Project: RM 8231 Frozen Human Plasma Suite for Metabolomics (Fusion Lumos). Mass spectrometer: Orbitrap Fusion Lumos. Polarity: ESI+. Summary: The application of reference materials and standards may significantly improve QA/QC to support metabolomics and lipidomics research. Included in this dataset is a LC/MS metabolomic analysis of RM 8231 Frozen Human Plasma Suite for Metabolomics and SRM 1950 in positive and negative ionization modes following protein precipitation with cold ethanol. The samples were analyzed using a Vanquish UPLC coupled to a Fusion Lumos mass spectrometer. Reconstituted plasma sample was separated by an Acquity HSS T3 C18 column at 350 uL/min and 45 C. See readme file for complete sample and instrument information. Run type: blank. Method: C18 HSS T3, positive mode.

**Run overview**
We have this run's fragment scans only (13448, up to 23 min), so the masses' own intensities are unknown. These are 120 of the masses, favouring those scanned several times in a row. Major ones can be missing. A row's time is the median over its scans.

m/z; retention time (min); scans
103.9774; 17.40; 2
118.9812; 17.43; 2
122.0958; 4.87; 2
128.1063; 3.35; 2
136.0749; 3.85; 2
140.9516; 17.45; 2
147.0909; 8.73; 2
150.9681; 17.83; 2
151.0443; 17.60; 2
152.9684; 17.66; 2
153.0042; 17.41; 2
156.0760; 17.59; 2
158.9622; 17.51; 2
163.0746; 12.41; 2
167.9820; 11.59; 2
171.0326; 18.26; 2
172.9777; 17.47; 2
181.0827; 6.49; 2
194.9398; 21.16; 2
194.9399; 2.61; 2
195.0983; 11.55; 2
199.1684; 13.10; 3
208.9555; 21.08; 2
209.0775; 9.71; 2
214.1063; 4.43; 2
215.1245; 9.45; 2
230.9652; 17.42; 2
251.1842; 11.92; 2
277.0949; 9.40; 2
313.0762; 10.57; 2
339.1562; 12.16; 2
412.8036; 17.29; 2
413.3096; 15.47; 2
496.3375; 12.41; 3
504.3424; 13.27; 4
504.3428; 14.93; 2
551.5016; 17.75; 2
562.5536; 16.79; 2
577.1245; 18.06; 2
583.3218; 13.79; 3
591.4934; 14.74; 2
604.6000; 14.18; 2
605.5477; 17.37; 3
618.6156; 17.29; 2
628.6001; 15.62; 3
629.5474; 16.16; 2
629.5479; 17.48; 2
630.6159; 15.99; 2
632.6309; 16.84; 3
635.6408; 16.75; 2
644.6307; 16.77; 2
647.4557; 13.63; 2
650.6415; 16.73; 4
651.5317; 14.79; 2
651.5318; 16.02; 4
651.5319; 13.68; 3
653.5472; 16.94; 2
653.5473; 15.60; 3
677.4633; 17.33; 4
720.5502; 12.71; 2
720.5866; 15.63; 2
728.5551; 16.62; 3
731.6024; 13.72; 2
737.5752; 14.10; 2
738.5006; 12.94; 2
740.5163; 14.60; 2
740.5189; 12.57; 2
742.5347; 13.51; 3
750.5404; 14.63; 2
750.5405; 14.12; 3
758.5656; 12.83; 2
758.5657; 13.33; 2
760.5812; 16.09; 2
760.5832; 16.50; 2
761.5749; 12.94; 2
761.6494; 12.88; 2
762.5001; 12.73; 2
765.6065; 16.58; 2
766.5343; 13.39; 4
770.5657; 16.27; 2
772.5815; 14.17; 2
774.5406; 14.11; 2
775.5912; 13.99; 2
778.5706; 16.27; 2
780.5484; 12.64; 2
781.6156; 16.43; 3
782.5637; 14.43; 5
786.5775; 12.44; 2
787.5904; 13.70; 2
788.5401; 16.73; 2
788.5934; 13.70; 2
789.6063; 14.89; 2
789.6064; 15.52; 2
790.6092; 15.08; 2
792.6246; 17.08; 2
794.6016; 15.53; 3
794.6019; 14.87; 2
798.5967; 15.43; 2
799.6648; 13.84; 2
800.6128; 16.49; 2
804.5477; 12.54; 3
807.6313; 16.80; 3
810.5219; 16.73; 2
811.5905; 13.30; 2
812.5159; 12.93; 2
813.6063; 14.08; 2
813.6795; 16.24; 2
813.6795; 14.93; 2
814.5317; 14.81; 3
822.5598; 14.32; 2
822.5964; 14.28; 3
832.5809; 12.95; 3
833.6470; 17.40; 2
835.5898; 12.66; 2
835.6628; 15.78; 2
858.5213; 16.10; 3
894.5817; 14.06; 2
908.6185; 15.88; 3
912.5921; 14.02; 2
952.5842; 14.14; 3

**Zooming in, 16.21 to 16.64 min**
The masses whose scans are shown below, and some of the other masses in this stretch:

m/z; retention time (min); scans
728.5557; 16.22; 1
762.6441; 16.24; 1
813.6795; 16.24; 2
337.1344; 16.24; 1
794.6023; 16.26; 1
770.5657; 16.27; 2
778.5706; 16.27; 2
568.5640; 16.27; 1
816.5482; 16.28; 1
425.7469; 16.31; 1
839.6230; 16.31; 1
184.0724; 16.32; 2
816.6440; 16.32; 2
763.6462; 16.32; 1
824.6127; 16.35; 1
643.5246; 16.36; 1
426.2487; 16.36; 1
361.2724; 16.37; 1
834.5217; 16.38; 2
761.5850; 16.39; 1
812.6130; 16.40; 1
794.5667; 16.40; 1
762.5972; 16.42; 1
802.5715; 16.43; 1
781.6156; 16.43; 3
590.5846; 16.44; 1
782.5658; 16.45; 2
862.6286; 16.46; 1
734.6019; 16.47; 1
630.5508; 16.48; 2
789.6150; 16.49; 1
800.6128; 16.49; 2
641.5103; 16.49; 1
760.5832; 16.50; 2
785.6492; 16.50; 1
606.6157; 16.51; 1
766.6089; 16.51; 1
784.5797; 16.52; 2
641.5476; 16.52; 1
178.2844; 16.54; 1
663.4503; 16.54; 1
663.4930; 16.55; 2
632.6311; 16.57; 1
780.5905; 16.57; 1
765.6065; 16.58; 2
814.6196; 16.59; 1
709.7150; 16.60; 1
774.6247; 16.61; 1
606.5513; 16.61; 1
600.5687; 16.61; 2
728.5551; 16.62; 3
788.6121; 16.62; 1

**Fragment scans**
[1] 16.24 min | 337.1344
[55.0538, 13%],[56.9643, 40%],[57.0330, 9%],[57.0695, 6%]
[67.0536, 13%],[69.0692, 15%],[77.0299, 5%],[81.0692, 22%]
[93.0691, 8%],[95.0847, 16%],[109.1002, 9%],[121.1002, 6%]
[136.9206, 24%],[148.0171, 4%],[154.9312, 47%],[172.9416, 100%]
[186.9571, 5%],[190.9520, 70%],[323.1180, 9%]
Low-mass fragments fit 121.1002 C9H13+, 109.1002 C8H13+, 95.0847 C7H11+, 93.0691 C7H9+, 81.0692 C6H9+, 69.0692 C5H9+, 67.0536 C5H7+, 57.0695 C4H9+, 57.0330 C3H5O+, 55.0538 C4H7+.

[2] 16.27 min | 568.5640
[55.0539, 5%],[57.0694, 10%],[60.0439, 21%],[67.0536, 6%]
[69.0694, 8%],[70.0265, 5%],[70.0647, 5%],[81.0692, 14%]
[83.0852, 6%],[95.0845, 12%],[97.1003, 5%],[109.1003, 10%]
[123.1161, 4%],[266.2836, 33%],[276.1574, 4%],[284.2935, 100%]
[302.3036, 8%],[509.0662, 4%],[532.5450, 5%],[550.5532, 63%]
Probably Cer 36:0;O2, C36H73NO3, as [M+H]+.
Fragment ions: m/z 550.5532 C36H72NO2+ (loss of H2O); m/z 302.3036 C18H40NO2+; m/z 284.2935 C18H38NO+; m/z 123.1161 C9H15+; m/z 109.1003 C8H13+; m/z 97.1003 C7H13+; m/z 95.0845 C7H11+; m/z 83.0852 C6H11+; m/z 81.0692 C6H9+; m/z 70.0647 C4H8N+; m/z 69.0694 C5H9+; m/z 67.0536 C5H7+; m/z 60.0439 C2H6NO+; m/z 57.0694 C4H9+; m/z 55.0539 C4H7+

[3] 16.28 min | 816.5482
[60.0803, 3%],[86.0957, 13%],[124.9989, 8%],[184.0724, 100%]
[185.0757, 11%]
Ion formula probably C45H80NNaO8P+. Another ion of the same compound would help confirm this.
Fragment ions: m/z 86.0957 C5H12N+

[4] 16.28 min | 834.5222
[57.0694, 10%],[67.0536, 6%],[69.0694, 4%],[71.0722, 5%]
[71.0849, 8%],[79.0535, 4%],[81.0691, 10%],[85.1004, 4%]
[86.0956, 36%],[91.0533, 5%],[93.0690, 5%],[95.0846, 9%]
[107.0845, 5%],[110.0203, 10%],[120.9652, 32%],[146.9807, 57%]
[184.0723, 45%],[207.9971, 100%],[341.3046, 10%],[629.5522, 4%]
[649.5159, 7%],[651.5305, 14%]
Low-mass fragments fit 95.0846 C7H11+, 86.0956 C5H12N+, 81.0691 C6H9+, 71.0849 C5H11+, 67.0536 C5H7+, 57.0694 C4H9+.

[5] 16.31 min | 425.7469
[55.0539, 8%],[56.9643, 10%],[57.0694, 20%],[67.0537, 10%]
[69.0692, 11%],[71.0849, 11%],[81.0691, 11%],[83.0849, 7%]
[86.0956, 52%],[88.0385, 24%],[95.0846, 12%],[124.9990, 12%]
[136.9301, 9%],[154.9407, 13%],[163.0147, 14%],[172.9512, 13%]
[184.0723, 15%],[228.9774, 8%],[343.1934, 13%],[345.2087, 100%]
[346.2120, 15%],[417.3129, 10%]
Low-mass fragments fit 95.0846 C7H11+, 88.0385 C3H6NO2+, 86.0956 C5H12N+, 83.0849 C6H11+, 81.0691 C6H9+, 71.0849 C5H11+, 69.0692 C5H9+, 67.0537 C5H7+, 57.0694 C4H9+, 55.0539 C4H7+.

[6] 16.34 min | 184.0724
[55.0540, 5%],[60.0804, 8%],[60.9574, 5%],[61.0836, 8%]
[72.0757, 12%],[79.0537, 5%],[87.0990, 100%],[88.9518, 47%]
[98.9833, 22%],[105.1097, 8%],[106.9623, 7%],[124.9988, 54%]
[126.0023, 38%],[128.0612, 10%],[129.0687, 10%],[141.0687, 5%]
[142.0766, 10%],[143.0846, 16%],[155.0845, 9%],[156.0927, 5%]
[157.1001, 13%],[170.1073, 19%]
Ion formula C5H15NO4P+; adduct and structure open. May be an in-source fragment. Much of the strong signal is not assigned to this ion.

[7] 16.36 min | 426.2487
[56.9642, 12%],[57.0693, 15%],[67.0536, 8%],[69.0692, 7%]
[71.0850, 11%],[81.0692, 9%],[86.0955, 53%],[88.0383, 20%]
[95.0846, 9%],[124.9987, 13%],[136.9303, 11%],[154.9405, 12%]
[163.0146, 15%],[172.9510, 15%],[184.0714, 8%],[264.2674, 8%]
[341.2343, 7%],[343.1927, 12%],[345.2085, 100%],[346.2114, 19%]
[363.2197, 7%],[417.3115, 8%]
Low-mass fragments fit 95.0846 C7H11+, 88.0383 C3H6NO2+, 86.0955 C5H12N+, 81.0692 C6H9+, 71.0850 C5H11+, 69.0692 C5H9+, 67.0536 C5H7+, 57.0693 C4H9+.

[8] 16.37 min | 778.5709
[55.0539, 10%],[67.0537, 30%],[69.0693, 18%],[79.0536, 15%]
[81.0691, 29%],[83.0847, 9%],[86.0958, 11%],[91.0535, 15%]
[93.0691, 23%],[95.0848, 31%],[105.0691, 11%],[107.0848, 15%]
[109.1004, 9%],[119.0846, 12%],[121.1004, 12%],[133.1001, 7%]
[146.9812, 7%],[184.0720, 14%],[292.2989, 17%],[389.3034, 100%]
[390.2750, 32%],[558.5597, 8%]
Ion formula probably C45H81NO7P+. Class: Glycerophospholipids.
Fragment ions: m/z 389.3034 C25H41O3+; m/z 292.2989 C20H38N+; m/z 184.0720 C5H15NO4P+; m/z 133.1001 C10H13+; m/z 121.1004 C9H13+; m/z 119.0846 C9H11+; m/z 109.1004 C8H13+; m/z 107.0848 C8H11+; m/z 105.0691 C8H9+; m/z 95.0848 C7H11+; m/z 93.0691 C7H9+; m/z 91.0535 C7H7+; m/z 86.0958 C5H12N+; m/z 83.0847 C6H11+; m/z 81.0691 C6H9+; m/z 79.0536 C6H7+; m/z 69.0693 C5H9+; m/z 67.0537 C5H7+; m/z 55.0539 C4H7+

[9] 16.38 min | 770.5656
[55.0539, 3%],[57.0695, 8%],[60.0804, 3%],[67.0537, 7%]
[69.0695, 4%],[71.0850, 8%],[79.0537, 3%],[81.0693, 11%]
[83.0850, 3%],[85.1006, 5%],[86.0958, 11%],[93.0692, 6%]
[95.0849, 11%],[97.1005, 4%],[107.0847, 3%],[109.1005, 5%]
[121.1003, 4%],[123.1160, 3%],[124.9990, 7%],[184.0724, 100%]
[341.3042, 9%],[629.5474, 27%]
Ion formula C43H81NO8P+; adduct and structure open.
Fragment ions: m/z 629.5474 C41H73O4+; m/z 184.0724 C5H15NO4P+; m/z 124.9990 C2H6O4P+; m/z 109.1005 C8H13+; m/z 95.0849 C7H11+; m/z 93.0692 C7H9+; m/z 86.0958 C5H12N+; m/z 85.1006 C6H13+; m/z 81.0693 C6H9+; m/z 71.0850 C5H11+; m/z 67.0537 C5H7+; m/z 57.0695 C4H9+

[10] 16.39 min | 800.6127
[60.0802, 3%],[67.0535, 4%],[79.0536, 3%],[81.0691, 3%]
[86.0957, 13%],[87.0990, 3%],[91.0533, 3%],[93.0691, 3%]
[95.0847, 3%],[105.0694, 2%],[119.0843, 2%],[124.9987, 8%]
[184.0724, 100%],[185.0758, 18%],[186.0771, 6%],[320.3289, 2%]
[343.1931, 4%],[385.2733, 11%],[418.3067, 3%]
Ion formula C45H87NO8P+; adduct and structure open.
Fragment ions: m/z 385.2733 C28H35N+•; m/z 184.0724 C5H15NO4P+; m/z 124.9987 C2H6O4P+; m/z 86.0957 C5H12N+

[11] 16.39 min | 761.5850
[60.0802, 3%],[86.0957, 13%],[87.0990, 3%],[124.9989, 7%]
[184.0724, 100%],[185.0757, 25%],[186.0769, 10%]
Probably PC 34:1, C42H82NO8P, as [M+H]+. What was isolated is the M+1 isotope of that ion.

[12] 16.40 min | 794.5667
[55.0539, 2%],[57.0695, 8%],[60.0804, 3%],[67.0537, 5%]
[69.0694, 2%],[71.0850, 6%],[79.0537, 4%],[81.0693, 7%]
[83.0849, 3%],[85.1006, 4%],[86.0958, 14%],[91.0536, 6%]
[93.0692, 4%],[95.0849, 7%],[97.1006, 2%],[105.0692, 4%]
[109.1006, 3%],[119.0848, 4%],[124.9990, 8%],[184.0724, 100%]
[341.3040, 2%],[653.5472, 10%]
Ion formula C45H81NO8P+; adduct and structure open. Class: Glycerophospholipids.
Fragment ions: m/z 653.5472 C43H73O4+; m/z 184.0724 C5H15NO4P+; m/z 124.9990 C2H6O4P+; m/z 95.0849 C7H11+; m/z 93.0692 C7H9+; m/z 91.0536 C7H7+; m/z 86.0958 C5H12N+; m/z 81.0693 C6H9+; m/z 71.0850 C5H11+; m/z 67.0537 C5H7+; m/z 57.0695 C4H9+

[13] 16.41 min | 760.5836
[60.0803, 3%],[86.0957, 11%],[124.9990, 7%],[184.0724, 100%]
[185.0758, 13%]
Lipid: PC 34:1 (C42H82NO8P, [M+H]+). Sum composition; the individual chains are not resolved.
Fragment ions: m/z 184.0724 C5H15NO4P+; m/z 124.9990 C2H6O4P+; m/z 86.0957 C5H12N+

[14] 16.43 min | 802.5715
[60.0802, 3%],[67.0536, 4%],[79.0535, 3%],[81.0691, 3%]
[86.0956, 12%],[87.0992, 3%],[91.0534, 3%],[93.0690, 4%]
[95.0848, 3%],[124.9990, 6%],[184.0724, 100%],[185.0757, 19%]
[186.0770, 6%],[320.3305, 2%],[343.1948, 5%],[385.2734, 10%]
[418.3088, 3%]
Formula only (level 4): ion C47H81NO7P+; adduct uncertain.
Fragment ions: m/z 385.2734 C28H35N+•; m/z 184.0724 C5H15NO4P+; m/z 124.9990 C2H6O4P+; m/z 86.0956 C5H12N+; m/z 67.0536 C5H7+

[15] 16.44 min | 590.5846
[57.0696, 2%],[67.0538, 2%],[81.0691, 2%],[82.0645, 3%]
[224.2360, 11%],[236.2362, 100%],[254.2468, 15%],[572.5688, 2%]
Tentatively the lipid Cer 39:1;O2 (C39H77NO3, [M+H-H2O]+).
Fragment ions: m/z 254.2468 C16H32NO+; m/z 236.2362 C16H30N+; m/z 224.2360 C15H30N+

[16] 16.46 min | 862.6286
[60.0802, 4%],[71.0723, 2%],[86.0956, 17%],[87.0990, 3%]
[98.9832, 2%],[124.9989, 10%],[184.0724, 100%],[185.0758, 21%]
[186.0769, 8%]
[M+H]+ of PC 42:6, C50H88NO8P (rule-based lipid annotation).
Fragment ions: m/z 184.0724 C5H15NO4P+; m/z 124.9989 C2H6O4P+; m/z 86.0956 C5H12N+; m/z 60.0802 C3H10N+

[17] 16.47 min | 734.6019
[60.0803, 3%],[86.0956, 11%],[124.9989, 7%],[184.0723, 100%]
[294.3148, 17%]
Lipid: PC O-33:0 (C41H84NO7P, [M+H]+). Only the total of carbons and double bonds is known.
Fragment ions: m/z 184.0723 C5H15NO4P+; m/z 124.9989 C2H6O4P+; m/z 86.0956 C5H12N+

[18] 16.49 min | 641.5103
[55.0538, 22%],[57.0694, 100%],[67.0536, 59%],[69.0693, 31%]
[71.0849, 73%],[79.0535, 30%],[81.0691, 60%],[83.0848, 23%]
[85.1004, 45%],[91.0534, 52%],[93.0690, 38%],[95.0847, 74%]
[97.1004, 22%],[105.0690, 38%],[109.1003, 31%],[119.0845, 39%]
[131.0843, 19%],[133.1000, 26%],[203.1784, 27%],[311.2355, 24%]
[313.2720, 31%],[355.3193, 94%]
Ion C41H69O5+; neutral C41H68O5, RDBE 8; structure open.
Fragment ions: m/z 355.3193 C22H43O3+; m/z 313.2720 C19H37O3+; m/z 311.2355 C22H31O+; m/z 203.1784 C15H23+; m/z 133.1000 C10H13+; m/z 131.0843 C10H11+; m/z 119.0845 C9H11+; m/z 109.1003 C8H13+; m/z 105.0690 C8H9+; m/z 97.1004 C7H13+; m/z 95.0847 C7H11+; m/z 93.0690 C7H9+; m/z 91.0534 C7H7+; m/z 85.1004 C6H13+; m/z 83.0848 C6H11+; m/z 81.0691 C6H9+; m/z 79.0535 C6H7+; m/z 71.0849 C5H11+; m/z 69.0693 C5H9+; m/z 67.0536 C5H7+; m/z 57.0694 C4H9+; m/z 55.0538 C4H7+

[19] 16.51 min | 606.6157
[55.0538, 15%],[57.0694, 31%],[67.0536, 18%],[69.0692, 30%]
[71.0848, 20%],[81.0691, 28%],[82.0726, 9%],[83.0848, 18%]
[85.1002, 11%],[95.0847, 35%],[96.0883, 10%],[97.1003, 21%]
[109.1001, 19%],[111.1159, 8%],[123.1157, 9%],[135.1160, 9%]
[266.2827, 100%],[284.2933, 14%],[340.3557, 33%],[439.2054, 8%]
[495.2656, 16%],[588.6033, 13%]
Ion formula C40H80NO2+; adduct and structure open.
Fragment ions: m/z 588.6033 C40H78NO+ (loss of H2O); m/z 340.3557 C22H46NO+; m/z 284.2933 C18H38NO+; m/z 266.2827 C18H36N+; m/z 135.1160 C10H15+; m/z 123.1157 C9H15+; m/z 111.1159 C8H15+; m/z 109.1001 C8H13+; m/z 97.1003 C7H13+; m/z 95.0847 C7H11+; m/z 85.1002 C6H13+; m/z 83.0848 C6H11+; m/z 81.0691 C6H9+; m/z 71.0848 C5H11+; m/z 69.0692 C5H9+; m/z 67.0536 C5H7+; m/z 57.0694 C4H9+; m/z 55.0538 C4H7+

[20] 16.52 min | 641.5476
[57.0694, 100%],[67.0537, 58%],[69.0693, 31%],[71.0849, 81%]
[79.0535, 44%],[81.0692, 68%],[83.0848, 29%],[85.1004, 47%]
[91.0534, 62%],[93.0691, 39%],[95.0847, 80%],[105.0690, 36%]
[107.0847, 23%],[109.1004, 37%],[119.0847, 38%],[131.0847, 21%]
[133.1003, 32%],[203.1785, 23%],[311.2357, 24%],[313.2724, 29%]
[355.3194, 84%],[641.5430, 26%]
Ion formula probably C42H73O4+.
Fragment ions: m/z 641.5430 C42H73O4+ (precursor); m/z 355.3194 C22H43O3+; m/z 313.2724 C19H37O3+; m/z 311.2357 C22H31O+; m/z 203.1785 C15H23+; m/z 133.1003 C10H13+; m/z 131.0847 C10H11+; m/z 119.0847 C9H11+; m/z 109.1004 C8H13+; m/z 107.0847 C8H11+; m/z 105.0690 C8H9+; m/z 95.0847 C7H11+; m/z 93.0691 C7H9+; m/z 91.0534 C7H7+; m/z 85.1004 C6H13+; m/z 83.0848 C6H11+; m/z 81.0692 C6H9+; m/z 79.0535 C6H7+; m/z 71.0849 C5H11+; m/z 69.0693 C5H9+; m/z 67.0537 C5H7+; m/z 57.0694 C4H9+

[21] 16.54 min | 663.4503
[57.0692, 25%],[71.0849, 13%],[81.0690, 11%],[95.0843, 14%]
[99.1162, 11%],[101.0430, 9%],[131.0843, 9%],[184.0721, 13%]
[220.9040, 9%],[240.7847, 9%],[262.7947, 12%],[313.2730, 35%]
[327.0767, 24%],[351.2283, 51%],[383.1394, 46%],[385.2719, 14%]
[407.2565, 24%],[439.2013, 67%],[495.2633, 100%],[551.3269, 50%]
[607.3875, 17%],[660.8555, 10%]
[M+H]+ of C42H63O4P, probably Tris(2,4-di-tert-butylphenyl)phosphate, CC(C)(C)c1ccc(OP(=O)(Oc2ccc(C(C)(C)C)cc2C(C)(C)C)Oc2ccc(C(C)(C)C)cc2C(C)(C)C)c(C(C)(C)C)c1.
Fragment ions: m/z 607.3875 C38H56O4P+ (loss of C4H8); m/z 495.2633 C30H40O4P+; m/z 439.2013 C26H32O4P+; m/z 383.1394 C22H24O4P+; m/z 131.0843 C10H11+; m/z 99.1162 C7H15+; m/z 95.0843 C7H11+; m/z 81.0690 C6H9+; m/z 71.0849 C5H11+; m/z 57.0692 C4H9+ (piece *C(C)(C)C)
Possible structures for C42H63O4P [M+H]+ (probability): Tris(2,4-di-tert-butylphenyl)phosphate, CC(C)(C)c1ccc(OP(=O)(Oc2ccc(C(C)(C)C)cc2C(C)(C)C)Oc2ccc(C(C)(C)C)cc2C(C)(C)C)c(C(C)(C)C)c1 (74%); tris(3,5-ditert-butylphenyl) phosphate, CC(C)(C)c1cc(OP(=O)(Oc2cc(C(C)(C)C)cc(C(C)(C)C)c2)Oc2cc(C(C)(C)C)cc(C(C)(C)C)c2)cc(C(C)(C)C)c1 (5%); not listed (21%)

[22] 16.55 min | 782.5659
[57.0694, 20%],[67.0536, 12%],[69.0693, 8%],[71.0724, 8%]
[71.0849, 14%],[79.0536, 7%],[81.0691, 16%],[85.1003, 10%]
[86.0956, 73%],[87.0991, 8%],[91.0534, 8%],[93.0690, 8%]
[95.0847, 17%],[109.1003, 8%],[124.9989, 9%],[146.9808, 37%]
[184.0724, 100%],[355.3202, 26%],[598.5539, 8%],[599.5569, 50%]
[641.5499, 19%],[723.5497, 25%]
Appears at about the same time as scan 13, and together they fit one molecule, C42H82NO8P, as [M+H]+ there and [M+Na]+ here. So this ion is probably C42H82NNaO8P+.
Fragment ions: m/z 599.5569 C37H75O5+; m/z 355.3202 C25H41N+•; m/z 146.9808 C2H5NaO4P+; m/z 109.1003 C8H13+; m/z 95.0847 C7H11+; m/z 93.0690 C7H9+; m/z 91.0534 C7H7+; m/z 86.0956 C5H12N+; m/z 85.1003 C6H13+; m/z 81.0691 C6H9+; m/z 79.0536 C6H7+; m/z 71.0849 C5H11+; m/z 69.0693 C5H9+; m/z 67.0536 C5H7+; m/z 57.0694 C4H9+

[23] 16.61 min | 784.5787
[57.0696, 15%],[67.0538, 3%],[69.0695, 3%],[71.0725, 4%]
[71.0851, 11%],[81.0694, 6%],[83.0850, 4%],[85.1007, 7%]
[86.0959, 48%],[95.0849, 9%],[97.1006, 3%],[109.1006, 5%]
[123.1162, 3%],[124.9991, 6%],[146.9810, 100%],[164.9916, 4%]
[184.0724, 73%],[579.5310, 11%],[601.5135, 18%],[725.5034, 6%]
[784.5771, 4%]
Level 3: C42H84NO8P | [M+Na]+ | PC 34:0 or isomer. Sum composition; the individual chains are not resolved.
Fragment ions: m/z 784.5771 C42H84NNaO8P+ (precursor); m/z 579.5310 C37H71O4+; m/z 146.9810 C2H5NaO4P+; m/z 123.1162 C9H15+; m/z 109.1006 C8H13+; m/z 97.1006 C7H13+; m/z 95.0849 C7H11+; m/z 86.0959 C5H12N+; m/z 85.1007 C6H13+; m/z 83.0850 C6H11+; m/z 81.0694 C6H9+; m/z 71.0851 C5H11+

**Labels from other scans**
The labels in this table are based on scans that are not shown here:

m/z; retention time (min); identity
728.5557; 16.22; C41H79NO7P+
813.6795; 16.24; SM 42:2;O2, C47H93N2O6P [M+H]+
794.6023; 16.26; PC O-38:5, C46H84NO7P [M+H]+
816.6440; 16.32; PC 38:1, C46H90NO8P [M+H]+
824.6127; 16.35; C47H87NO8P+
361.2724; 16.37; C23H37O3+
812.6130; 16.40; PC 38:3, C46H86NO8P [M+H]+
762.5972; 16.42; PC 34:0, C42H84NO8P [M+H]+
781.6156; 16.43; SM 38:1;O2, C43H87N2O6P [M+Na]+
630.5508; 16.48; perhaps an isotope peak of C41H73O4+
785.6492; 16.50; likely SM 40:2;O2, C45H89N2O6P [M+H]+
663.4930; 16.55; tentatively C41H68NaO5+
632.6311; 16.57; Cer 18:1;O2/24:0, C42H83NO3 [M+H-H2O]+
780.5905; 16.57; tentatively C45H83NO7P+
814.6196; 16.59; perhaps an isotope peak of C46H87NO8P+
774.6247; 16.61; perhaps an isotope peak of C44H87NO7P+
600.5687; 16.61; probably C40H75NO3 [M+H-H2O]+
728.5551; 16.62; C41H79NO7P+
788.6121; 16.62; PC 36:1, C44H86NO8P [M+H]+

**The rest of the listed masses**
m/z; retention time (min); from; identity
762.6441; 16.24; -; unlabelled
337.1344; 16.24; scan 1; unlabelled
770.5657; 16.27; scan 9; C43H81NO8P+
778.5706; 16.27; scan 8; tentatively C45H81NO7P+
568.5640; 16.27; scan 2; likely Cer 36:0;O2, C36H73NO3 [M+H]+
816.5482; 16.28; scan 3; tentatively C45H80NNaO8P+
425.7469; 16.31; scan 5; unlabelled
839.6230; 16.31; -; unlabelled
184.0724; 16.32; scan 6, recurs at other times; probably C5H15NO4P+ (the spectrum may be mixed) (perhaps background, or a peak's tail)
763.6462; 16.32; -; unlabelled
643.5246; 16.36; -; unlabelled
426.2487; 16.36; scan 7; unlabelled
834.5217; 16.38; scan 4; unlabelled
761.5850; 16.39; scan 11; perhaps an isotope peak of C42H83NO8P+
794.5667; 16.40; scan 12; C45H81NO8P+
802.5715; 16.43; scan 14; C47H81NO7P+
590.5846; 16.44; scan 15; tentatively Cer 39:1;O2, C39H77NO3 [M+H-H2O]+
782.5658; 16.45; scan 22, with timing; probably [M+Na]+ of the molecule that gives 760.5832 (PC 34:1)
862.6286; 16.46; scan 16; PC 42:6, C50H88NO8P [M+H]+
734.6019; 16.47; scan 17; PC O-33:0, C41H84NO7P [M+H]+
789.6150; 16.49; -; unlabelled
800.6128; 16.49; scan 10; C45H87NO8P+
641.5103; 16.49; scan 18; C41H69O5+
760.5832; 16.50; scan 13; PC 34:1, C42H82NO8P [M+H]+
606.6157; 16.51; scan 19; C40H80NO2+
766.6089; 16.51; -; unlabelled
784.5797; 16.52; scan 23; tentatively PC 34:0 or an isomer, C42H84NO8P [M+Na]+
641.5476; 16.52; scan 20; tentatively C42H73O4+
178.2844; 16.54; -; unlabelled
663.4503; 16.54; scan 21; likely Tris(2,4-di-tert-butylphenyl)phosphate, C42H63O4P [M+H]+, usually a lab contaminant
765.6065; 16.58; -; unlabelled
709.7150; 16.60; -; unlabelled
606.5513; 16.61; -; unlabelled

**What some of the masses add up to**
- At 16.50 min, 2 masses probably come from one molecule, PC 34:1 (C42H82NO8P): 760.5832 [M+H]+ and 782.5658 [M+Na]+.